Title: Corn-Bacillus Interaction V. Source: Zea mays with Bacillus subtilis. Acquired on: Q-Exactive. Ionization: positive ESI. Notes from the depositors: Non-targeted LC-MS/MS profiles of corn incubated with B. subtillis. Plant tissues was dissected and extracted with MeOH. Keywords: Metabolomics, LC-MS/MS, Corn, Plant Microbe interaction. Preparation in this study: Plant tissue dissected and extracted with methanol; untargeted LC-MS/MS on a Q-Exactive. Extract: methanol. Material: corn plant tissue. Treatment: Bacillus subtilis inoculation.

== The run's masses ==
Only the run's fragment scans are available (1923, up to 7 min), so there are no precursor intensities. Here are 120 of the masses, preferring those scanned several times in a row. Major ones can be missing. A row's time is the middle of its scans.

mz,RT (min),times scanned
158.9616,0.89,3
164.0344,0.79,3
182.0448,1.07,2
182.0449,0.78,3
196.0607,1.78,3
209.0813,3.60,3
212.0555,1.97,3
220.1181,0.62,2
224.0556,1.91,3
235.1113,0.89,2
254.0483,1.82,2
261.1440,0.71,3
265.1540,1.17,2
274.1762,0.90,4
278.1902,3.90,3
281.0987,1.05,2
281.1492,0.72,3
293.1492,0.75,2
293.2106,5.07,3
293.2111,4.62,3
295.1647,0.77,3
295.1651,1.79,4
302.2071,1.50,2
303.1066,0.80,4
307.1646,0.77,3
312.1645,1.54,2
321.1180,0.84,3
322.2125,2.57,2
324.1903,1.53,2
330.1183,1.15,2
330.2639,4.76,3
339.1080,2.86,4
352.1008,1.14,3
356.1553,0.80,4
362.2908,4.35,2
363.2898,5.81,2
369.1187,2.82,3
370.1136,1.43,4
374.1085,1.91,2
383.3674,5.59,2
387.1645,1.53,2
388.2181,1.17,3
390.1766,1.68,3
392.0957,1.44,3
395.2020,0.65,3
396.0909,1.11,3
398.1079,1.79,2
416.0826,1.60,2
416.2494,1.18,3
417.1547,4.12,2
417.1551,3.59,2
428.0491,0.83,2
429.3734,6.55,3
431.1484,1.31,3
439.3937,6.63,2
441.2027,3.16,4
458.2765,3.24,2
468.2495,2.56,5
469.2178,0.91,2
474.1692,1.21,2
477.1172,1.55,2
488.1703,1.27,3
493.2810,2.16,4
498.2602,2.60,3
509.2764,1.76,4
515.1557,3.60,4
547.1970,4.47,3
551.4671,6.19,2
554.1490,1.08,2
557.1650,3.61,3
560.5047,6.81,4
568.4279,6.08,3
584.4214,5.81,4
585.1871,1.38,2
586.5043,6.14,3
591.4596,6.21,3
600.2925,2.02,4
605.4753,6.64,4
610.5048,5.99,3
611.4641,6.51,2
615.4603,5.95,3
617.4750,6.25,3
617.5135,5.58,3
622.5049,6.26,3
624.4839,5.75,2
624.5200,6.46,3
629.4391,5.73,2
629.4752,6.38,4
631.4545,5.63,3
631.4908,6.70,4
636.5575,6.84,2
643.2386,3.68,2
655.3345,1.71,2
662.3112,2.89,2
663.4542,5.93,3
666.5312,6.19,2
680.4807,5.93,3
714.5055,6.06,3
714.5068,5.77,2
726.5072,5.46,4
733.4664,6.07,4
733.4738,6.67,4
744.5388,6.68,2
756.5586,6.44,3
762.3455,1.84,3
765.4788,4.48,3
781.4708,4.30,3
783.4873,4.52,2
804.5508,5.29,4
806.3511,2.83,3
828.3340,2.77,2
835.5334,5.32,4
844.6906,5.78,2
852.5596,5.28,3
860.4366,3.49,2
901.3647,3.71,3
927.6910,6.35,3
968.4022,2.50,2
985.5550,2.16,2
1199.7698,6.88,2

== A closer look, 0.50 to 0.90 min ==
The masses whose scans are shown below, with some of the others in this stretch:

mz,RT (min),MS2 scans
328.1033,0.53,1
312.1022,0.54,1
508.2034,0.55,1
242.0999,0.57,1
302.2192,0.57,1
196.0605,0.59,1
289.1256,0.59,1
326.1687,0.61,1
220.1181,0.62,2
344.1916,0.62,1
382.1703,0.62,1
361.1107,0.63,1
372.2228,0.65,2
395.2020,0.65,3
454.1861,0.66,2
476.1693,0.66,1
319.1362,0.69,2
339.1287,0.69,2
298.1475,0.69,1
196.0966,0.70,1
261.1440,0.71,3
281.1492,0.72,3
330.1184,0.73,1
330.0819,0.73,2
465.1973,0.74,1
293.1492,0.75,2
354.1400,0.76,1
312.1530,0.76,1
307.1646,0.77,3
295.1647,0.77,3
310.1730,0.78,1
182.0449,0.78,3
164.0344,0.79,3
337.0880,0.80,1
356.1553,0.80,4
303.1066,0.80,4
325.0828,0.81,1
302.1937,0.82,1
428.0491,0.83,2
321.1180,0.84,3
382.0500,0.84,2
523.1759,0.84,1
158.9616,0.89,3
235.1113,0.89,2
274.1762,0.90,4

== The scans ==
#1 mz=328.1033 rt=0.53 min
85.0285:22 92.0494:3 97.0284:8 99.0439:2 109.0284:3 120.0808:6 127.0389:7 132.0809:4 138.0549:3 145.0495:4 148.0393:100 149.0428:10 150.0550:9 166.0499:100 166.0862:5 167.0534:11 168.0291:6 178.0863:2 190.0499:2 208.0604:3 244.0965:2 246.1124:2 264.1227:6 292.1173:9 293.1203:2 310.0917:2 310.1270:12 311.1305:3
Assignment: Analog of 3-[4-[(2S,3R,4S,5S,6R)-3,4,5-trihydroxy-6-(hydroxymethyl)oxan-2-yl]oxyphenyl]prop-2-enoic acid (O=C(O)C=Cc1ccc(OC2OC(CO)C(O)C(O)C2O)cc1); mass difference +0.9952, +N -CH. So [M+H]+ of C14H17NO8. The formula is firmer than the structure.
Annotated peaks:
- 85.0285: C4H5O2+
- 92.0494: C6H6N+
- 97.0284: C5H5O2+
- 109.0284: C6H5O2+
- 127.0389: C6H7O3+
- 145.0495: C6H9O4+
- 148.0393: C8H6NO2+
- 166.0499: C8H8NO3+

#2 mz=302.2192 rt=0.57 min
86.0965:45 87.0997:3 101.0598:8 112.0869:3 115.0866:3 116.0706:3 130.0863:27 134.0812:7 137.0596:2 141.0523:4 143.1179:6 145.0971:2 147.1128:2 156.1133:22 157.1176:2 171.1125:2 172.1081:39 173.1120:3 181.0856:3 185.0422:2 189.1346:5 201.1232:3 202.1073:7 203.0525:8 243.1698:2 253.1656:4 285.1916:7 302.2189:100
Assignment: Ion C13H28N5O3+, likely [M+H]+ of C13H27N5O3; structure open. Confidence 0.97. Likely class: Carboxylic acids and derivatives.
Annotated peaks:
- 86.0965: C5H12N+
- 101.0598: C5H9O2+
- 112.0869: C5H10N3+
- 115.0866: C5H11N2O+
- 116.0706: C5H10NO2+
- 130.0863: C6H12NO2+
- 134.0812: C5H12NO3+
- 137.0596: C8H9O2+
- 143.1179: C7H15N2O+
- 145.0971: C6H13N2O2+
- 147.1128: C6H15N2O2+
- 156.1133: C7H14N3O+
- 171.1125: C8H15N2O2+
- 172.1081: C7H14N3O2+
- 189.1346: C7H17N4O2+
- 201.1232: C9H17N2O3+
- 243.1698: C12H23N2O3+
- 253.1656: C12H21N4O2+
- 285.1916: C13H25N4O3+
- 302.2189: C13H28N5O3+ (precursor)

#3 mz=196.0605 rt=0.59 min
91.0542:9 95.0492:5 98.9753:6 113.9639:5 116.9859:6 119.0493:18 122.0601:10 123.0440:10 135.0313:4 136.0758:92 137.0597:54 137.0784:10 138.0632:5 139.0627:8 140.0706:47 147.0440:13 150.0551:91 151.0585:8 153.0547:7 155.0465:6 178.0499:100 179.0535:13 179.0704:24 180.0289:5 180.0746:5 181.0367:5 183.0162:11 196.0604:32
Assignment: Ion C9H10NO4+, likely [M+H]+ of C9H9NO4; structure open. Confidence 0.96.
Possible structures for C9H9NO4 [M+H]+ (probability):
- 2-Hydroxy-7-methoxy-2H-1,4-benzoxazin-3(4H)-one, COc1ccc2c(c1)OC(O)C(=O)N2: 0.26
- not listed: 0.74
Annotated peaks:
- 91.0542: C7H7+
- 95.0492: C6H7O+
- 119.0493: C8H7O+
- 122.0601: C7H8NO+
- 123.0440: C7H7O2+
- 137.0597: C8H9O2+
- 140.0706: C7H10NO2+
- 150.0551: C8H8NO2+
- 153.0547: C8H9O3+
- 178.0499: C9H8NO3+
- 180.0289: C8H6NO4+
- 196.0604: C9H10NO4+ (precursor)

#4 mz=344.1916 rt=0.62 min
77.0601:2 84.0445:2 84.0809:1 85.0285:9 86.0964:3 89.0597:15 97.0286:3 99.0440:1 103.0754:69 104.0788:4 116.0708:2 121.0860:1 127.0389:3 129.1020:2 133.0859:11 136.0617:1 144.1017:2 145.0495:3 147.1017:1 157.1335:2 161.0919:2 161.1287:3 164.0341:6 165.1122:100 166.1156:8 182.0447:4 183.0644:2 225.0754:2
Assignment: Ion C13H30NO9+, likely [M+NH4]+ of C13H26O9; structure open. Confidence 0.99. Likely class: Organooxygen compounds.
Possible structures for C13H26O9 [M+NH4]+ (probability):
- COCCOCCOCCOC1OC(CO)C(O)C(O)C1O (in silico): 0.20
- not listed: 0.80
Annotated peaks:
- 85.0285: C4H5O2+
- 89.0597: C4H9O2+
- 103.0754: C5H11O2+
- 133.0859: C6H13O3+
- 164.0341: C8H6NO3+
- 165.1122: C7H17O4+
- 182.0447: C8H8NO4+

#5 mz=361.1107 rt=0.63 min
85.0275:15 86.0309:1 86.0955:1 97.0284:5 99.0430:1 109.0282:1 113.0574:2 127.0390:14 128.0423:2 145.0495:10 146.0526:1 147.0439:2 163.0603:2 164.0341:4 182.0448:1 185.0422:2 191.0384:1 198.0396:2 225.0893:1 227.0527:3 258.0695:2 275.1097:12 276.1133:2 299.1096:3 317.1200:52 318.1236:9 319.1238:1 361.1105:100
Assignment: Ion C13H22NaO10+, likely [M+Na]+ of C13H22O10; structure open. Confidence 0.93.
Annotated peaks:
- 85.0275: C4H5O2+
- 97.0284: C5H5O2+
- 127.0390: C6H7O3+
- 145.0495: C6H9O4+
- 227.0527: C8H12NaO6+
- 275.1097: C10H20NaO7+
- 299.1096: C12H20NaO7+
- 317.1200: C12H22NaO8+
- 361.1105: C13H22NaO10+ (precursor)

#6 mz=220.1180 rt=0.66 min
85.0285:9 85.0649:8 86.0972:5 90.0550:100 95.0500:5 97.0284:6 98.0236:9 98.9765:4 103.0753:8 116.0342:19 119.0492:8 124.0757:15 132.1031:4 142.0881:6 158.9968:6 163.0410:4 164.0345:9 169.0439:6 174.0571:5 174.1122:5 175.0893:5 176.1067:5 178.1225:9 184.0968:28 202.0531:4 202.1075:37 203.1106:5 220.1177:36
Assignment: C9H17NO5, [M+H]+: pantothenic acid or an isomer (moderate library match). CC(C)(CO)C(O)C(=O)NCCC(=O)O. Class: Organooxygen compounds.
Annotated peaks:
- 85.0649: C5H9O+
- 86.0972: C5H12N+
- 90.0550: C3H8NO2+
- 95.0500: C6H7O+
- 98.0236: C4H4NO2+
- 103.0753: C5H11O2+
- 116.0342: C4H6NO3+
- 124.0757: C7H10NO+
- 174.1122: C8H16NO3+
- 184.0968: C9H14NO3+
- 202.1075: C9H16NO4+
- 220.1177: C9H18NO5+ (precursor)

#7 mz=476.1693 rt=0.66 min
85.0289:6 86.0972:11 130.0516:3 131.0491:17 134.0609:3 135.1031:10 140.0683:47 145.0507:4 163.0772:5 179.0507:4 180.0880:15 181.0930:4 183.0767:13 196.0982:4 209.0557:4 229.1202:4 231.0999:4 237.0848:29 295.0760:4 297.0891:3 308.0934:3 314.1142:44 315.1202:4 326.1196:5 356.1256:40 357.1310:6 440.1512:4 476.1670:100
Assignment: Low-mass fragments fit 86.0972 C5H12N+, 85.0289 C4H5O2+.

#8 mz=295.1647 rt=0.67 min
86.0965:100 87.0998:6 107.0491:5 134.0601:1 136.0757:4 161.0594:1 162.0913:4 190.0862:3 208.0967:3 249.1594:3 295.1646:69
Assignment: Best ion formula, uncertain: C15H23N2O4+. Confidence 0.64. Likely class: Carboxylic acids and derivatives.
Possible structures for C15H22N2O4 [M+H]+ (probability):
- H-Leu-Tyr-OH, CC(C)CC(N)C(=O)NC(Cc1ccc(O)cc1)C(=O)O: 0.15
- Ile-Tyr, CCC(C)C(N)C(=O)NC(Cc1ccc(O)cc1)C(=O)O: 0.05
- not listed: 0.80
Annotated peaks:
- 86.0965: C5H12N+
- 107.0491: C7H7O+
- 162.0913: C10H12NO+
- 295.1646: C15H23N2O4+ (precursor)

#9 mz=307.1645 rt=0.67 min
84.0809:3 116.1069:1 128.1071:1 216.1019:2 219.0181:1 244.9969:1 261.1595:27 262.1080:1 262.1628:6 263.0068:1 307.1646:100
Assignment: Best ion formula, uncertain: C16H23N2O4+. This scan alone may not settle the call. Confidence 0.63.
Annotated peaks:
- 84.0809: C5H10N+
- 128.1071: C7H14NO+
- 216.1019: C13H14NO2+
- 261.1595: C15H21N2O2+
- 307.1646: C16H23N2O4+ (precursor)

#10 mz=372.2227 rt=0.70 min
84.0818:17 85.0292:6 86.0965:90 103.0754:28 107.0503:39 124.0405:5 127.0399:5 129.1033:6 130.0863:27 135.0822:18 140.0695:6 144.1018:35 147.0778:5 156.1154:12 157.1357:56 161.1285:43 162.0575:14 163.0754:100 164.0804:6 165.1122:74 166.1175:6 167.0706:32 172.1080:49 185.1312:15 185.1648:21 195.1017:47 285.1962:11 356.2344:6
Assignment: Low-mass fragments fit 129.1033 C6H13N2O+, 86.0965 C5H12N+, 85.0292 C4H5O2+, 84.0818 C5H10N+.

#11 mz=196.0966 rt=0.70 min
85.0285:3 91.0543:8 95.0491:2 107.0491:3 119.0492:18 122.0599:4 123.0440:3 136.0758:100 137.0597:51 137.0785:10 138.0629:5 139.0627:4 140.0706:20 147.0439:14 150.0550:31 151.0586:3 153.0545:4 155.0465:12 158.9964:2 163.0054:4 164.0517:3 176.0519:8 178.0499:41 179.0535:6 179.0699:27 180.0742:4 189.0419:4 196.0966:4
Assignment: Likely Tyrosine methyl ester, COC(=O)C(N)Cc1ccc(O)cc1 or a close isomer (C10H13NO3, [M+H]+). Confidence 0.76.
Possible structures for C10H13NO3 [M+H]+ (probability):
- Tyrosine methyl ester, COC(=O)C(N)Cc1ccc(O)cc1: 0.49
- not listed: 0.51
Annotated peaks:
- 91.0543: C7H7+
- 119.0492: C8H7O+
- 136.0758: C8H10NO+
- 137.0597: C8H9O2+
- 140.0706: C7H10NO2+
- 147.0439: C9H7O2+
- 150.0550: C8H8NO2+
- 153.0545: C8H9O3+
- 179.0699: C10H11O3+
- 196.0966: C10H14NO3+ (precursor)

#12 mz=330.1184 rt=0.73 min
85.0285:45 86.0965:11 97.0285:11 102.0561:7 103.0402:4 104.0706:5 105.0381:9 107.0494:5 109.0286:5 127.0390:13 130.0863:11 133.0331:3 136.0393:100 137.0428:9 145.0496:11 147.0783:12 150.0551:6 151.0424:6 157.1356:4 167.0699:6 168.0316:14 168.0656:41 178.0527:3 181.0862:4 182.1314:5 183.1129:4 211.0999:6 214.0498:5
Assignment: Ion C14H20NO8+, likely [M+H]+ of C14H19NO8; structure open. Confidence 0.99.
Possible structures for C14H19NO8 [M+H]+ (probability):
- COC(=O)c1cccc(OC2OC(CO)C(O)C(O)C2O)c1N (in silico): 0.07
- COC(=O)c1cc(N)ccc1OC1OC(CO)C(O)C(O)C1O: 0.05
- not listed: 0.88
Annotated peaks:
- 85.0285: C4H5O2+
- 86.0965: C5H12N+
- 97.0285: C5H5O2+
- 104.0706: C4H10NO2+
- 107.0494: C7H7O+
- 109.0286: C6H5O2+
- 127.0390: C6H7O3+
- 130.0863: C6H12NO2+
- 136.0393: C7H6NO2+
- 145.0496: C6H9O4+
- 150.0551: C8H8NO2+
- 167.0699: C9H11O3+
- 168.0656: C8H10NO3+
- 214.0498: C12H8NO3+

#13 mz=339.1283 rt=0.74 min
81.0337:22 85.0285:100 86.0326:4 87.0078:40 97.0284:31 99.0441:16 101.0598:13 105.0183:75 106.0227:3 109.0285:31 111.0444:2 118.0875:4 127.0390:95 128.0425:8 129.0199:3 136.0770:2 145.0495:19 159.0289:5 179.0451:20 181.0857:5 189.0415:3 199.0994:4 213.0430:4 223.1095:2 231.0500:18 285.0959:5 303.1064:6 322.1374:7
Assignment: Appears at about the same time as scan 5, and the two masses fit one molecule, C13H22O10, as [M+Na]+ there and [M+H]+ here. So this ion is probably C13H23O10+.
Annotated peaks:
- 81.0337: C5H5O+
- 85.0285: C4H5O2+
- 87.0078: C3H3O3+
- 97.0284: C5H5O2+
- 99.0441: C5H7O2+
- 101.0598: C5H9O2+
- 105.0183: C3H5O4+
- 109.0285: C6H5O2+
- 127.0390: C6H7O3+
- 145.0495: C6H9O4+
- 159.0289: C6H7O5+
- 181.0857: C10H13O3+
- 285.0959: C13H17O7+
- 303.1064: C13H19O8+

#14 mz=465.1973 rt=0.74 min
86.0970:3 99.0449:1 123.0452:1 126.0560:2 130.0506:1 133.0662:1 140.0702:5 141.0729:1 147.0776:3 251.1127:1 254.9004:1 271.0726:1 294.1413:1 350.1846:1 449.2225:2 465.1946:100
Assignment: Low-mass fragments fit 130.0506 C5H8NO3+, 126.0560 C6H8NO2+, 99.0449 C5H7O2+, 86.0970 C5H12N+.

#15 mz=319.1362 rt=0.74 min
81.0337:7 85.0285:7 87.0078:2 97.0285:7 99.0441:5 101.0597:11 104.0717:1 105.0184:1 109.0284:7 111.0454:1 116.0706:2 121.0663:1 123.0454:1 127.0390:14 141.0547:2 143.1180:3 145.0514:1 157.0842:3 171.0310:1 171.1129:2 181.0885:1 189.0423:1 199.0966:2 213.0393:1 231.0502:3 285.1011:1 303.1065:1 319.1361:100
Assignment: Ion C12H24NaO8+, likely [M+Na]+ of C12H24O8; structure open. This scan alone may not settle the call. Confidence 0.82.
Annotated peaks:
- 81.0337: C5H5O+
- 85.0285: C4H5O2+
- 87.0078: C3H3O3+
- 97.0285: C5H5O2+
- 99.0441: C5H7O2+
- 101.0597: C5H9O2+
- 105.0184: C3H5O4+
- 109.0284: C6H5O2+
- 127.0390: C6H7O3+
- 141.0547: C7H9O3+
- 157.0842: C6H14NaO3+
- 199.0966: C10H15O4+
- 303.1065: C11H20NaO8+
- 319.1361: C12H24NaO8+ (precursor)

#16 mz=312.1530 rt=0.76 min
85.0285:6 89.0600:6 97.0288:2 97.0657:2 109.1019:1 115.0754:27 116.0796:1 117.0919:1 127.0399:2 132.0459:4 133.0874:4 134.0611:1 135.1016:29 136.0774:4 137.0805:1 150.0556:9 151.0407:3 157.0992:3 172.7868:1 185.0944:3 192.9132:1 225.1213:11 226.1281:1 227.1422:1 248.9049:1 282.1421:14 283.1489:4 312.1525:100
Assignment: Neutral losses: CH2O to 282.1421. Low-mass fragments fit 135.1016 C6H15O3+, 127.0399 C6H7O3+, 97.0657 C6H9O+, 97.0288 C5H5O2+, 89.0600 C4H9O2+, 85.0285 C4H5O2+.

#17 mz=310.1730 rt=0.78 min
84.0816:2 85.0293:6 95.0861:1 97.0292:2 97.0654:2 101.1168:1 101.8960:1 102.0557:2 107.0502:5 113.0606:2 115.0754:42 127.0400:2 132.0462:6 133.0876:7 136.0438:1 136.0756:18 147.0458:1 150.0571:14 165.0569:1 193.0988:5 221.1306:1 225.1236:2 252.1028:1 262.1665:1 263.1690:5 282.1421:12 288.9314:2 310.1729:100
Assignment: Ion C13H25N3NaO4+, likely [M+Na]+ of C13H25N3O4; structure open. Another ion of the same compound would help confirm this. Confidence 0.74.
Annotated peaks:
- 84.0816: C5H10N+
- 85.0293: C4H5O2+
- 97.0292: C5H5O2+
- 102.0557: C4H8NO2+
- 107.0502: C7H7O+
- 113.0606: C6H9O2+
- 115.0754: C6H11O2+
- 127.0400: C6H7O3+
- 136.0756: C8H10NO+
- 225.1236: C11H17N2O3+
- 282.1421: C11H21N3NaO4+
- 310.1729: C13H25N3NaO4+ (precursor)

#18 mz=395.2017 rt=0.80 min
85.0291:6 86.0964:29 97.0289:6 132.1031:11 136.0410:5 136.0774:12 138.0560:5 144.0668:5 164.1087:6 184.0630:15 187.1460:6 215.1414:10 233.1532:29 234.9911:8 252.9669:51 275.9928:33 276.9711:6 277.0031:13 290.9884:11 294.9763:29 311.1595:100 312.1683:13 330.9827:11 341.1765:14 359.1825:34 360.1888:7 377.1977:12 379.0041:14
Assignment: Ion C16H31N2O9+, likely [M+H]+ of C16H30N2O9; structure open. This scan alone may not settle the call. Confidence 0.74.
Annotated peaks:
- 85.0291: C4H5O2+
- 86.0964: C5H12N+
- 97.0289: C5H5O2+
- 138.0560: C7H8NO2+
- 184.0630: C11H8N2O+•
- 233.1532: C15H21O2+
- 311.1595: C15H23N2O5+
- 312.1683: C15H24N2O5+•
- 359.1825: C16H27N2O7+

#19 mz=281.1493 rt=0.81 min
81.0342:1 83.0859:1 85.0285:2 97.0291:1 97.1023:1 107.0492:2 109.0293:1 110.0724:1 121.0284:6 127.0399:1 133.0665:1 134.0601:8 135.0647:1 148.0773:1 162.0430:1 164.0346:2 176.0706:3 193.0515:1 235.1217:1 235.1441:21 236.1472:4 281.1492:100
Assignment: Best ion formula, uncertain: C14H21N2O4+. Confidence 0.90. Likely class: Carboxylic acids and derivatives.
Possible structures for C14H20N2O4 [M+H]+ (probability):
- CCC(C)C(N=Cc1c(CO)cnc(C)c1O)C(=O)O: 0.17
- Val-Tyr, CC(C)C(N)C(=O)NC(Cc1ccc(O)cc1)C(=O)O: 0.03
- not listed: 0.80
Annotated peaks:
- 83.0859: C6H11+
- 85.0285: C4H5O2+
- 107.0492: C7H7O+
- 121.0284: C7H5O2+
- 134.0601: C8H8NO+
- 164.0346: C8H6NO3+
- 176.0706: C10H10NO2+
- 235.1441: C13H19N2O2+
- 281.1492: C14H21N2O4+ (precursor)

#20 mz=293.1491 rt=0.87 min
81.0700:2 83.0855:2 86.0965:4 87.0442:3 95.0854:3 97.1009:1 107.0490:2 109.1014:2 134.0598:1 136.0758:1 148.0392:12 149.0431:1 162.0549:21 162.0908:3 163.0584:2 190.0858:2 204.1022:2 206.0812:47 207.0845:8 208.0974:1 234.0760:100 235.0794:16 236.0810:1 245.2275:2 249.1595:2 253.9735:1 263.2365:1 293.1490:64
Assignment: Neutral losses: C3H9N to 234.0760. Tentative formulas, best first: C15H21N2O4+ 0.33.

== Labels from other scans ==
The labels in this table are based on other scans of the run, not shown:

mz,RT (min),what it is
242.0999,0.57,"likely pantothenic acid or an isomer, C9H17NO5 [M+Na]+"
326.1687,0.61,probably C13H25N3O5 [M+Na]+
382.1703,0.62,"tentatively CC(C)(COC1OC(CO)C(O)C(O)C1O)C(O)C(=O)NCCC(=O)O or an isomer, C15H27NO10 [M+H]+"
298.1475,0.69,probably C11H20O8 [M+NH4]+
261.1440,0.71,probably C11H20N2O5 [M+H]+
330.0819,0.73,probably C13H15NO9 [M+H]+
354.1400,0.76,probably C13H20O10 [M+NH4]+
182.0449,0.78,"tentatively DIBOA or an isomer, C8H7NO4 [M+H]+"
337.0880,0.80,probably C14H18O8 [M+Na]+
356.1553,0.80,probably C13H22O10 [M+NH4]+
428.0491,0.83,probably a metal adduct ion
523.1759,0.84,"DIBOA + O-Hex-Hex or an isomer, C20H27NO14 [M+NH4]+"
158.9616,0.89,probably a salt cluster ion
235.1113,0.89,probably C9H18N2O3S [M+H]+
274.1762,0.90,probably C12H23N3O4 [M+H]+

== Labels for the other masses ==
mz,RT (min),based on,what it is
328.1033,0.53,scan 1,probably C14H17NO8 [M+H]+
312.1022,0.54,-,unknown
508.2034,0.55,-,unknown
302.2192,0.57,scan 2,probably C13H27N5O3 [M+H]+
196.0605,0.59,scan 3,probably C9H9NO4 [M+H]+
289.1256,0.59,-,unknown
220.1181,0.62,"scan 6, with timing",probably [M+H]+ of the molecule that gives 242.0999 (likely pantothenic acid or an isomer)
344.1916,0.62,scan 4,probably C13H26O9 [M+NH4]+
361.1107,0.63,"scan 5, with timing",probably [M+Na]+ of the molecule that gives 339.1287 (C13H22O10)
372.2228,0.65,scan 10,unknown
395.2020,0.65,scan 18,probably C16H30N2O9 [M+H]+
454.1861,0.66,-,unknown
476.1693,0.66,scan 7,unknown
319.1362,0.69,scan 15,probably C12H24O8 [M+Na]+
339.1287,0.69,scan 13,probably C13H22O10 [M+H]+
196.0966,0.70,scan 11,"likely Tyrosine methyl ester or an isomer, C10H13NO3 [M+H]+"
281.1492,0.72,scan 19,tentatively C14H21N2O4+
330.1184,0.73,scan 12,probably C14H19NO8 [M+H]+
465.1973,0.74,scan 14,unknown
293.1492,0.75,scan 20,unknown
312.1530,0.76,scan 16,unknown
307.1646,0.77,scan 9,tentatively C16H23N2O4+
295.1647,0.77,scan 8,tentatively C15H23N2O4+
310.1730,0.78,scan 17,probably C13H25N3O4 [M+Na]+
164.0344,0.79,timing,probably [M+H-H2O]+ of the molecule that gives 182.0449 (tentatively DIBOA or an isomer)
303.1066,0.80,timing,probably [M+H-2H2O]+ of the molecule that gives 356.1553 (C13H22O10)
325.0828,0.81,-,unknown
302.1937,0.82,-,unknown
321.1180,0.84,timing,probably [M+H-H2O]+ of the molecule that gives 356.1553 (C13H22O10)
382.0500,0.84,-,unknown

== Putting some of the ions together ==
- At 0.57 min, 2 masses probably come from one molecule, likely pantothenic acid or an isomer (C9H17NO5): 242.0999 [M+Na]+ and 220.1181 [M+H]+.
- At 0.69 min, 2 masses probably come from one molecule, C13H22O10: 339.1287 [M+H]+ and 361.1107 [M+Na]+.
- At 0.78 min, 2 masses probably come from one molecule, tentatively DIBOA or an isomer (C8H7NO4): 182.0449 [M+H]+ and 164.0344 [M+H-H2O]+.
- At 0.80 min, 3 masses probably come from one molecule, C13H22O10: 356.1553 [M+NH4]+, 321.1180 [M+H-H2O]+ and 303.1066 [M+H-2H2O]+.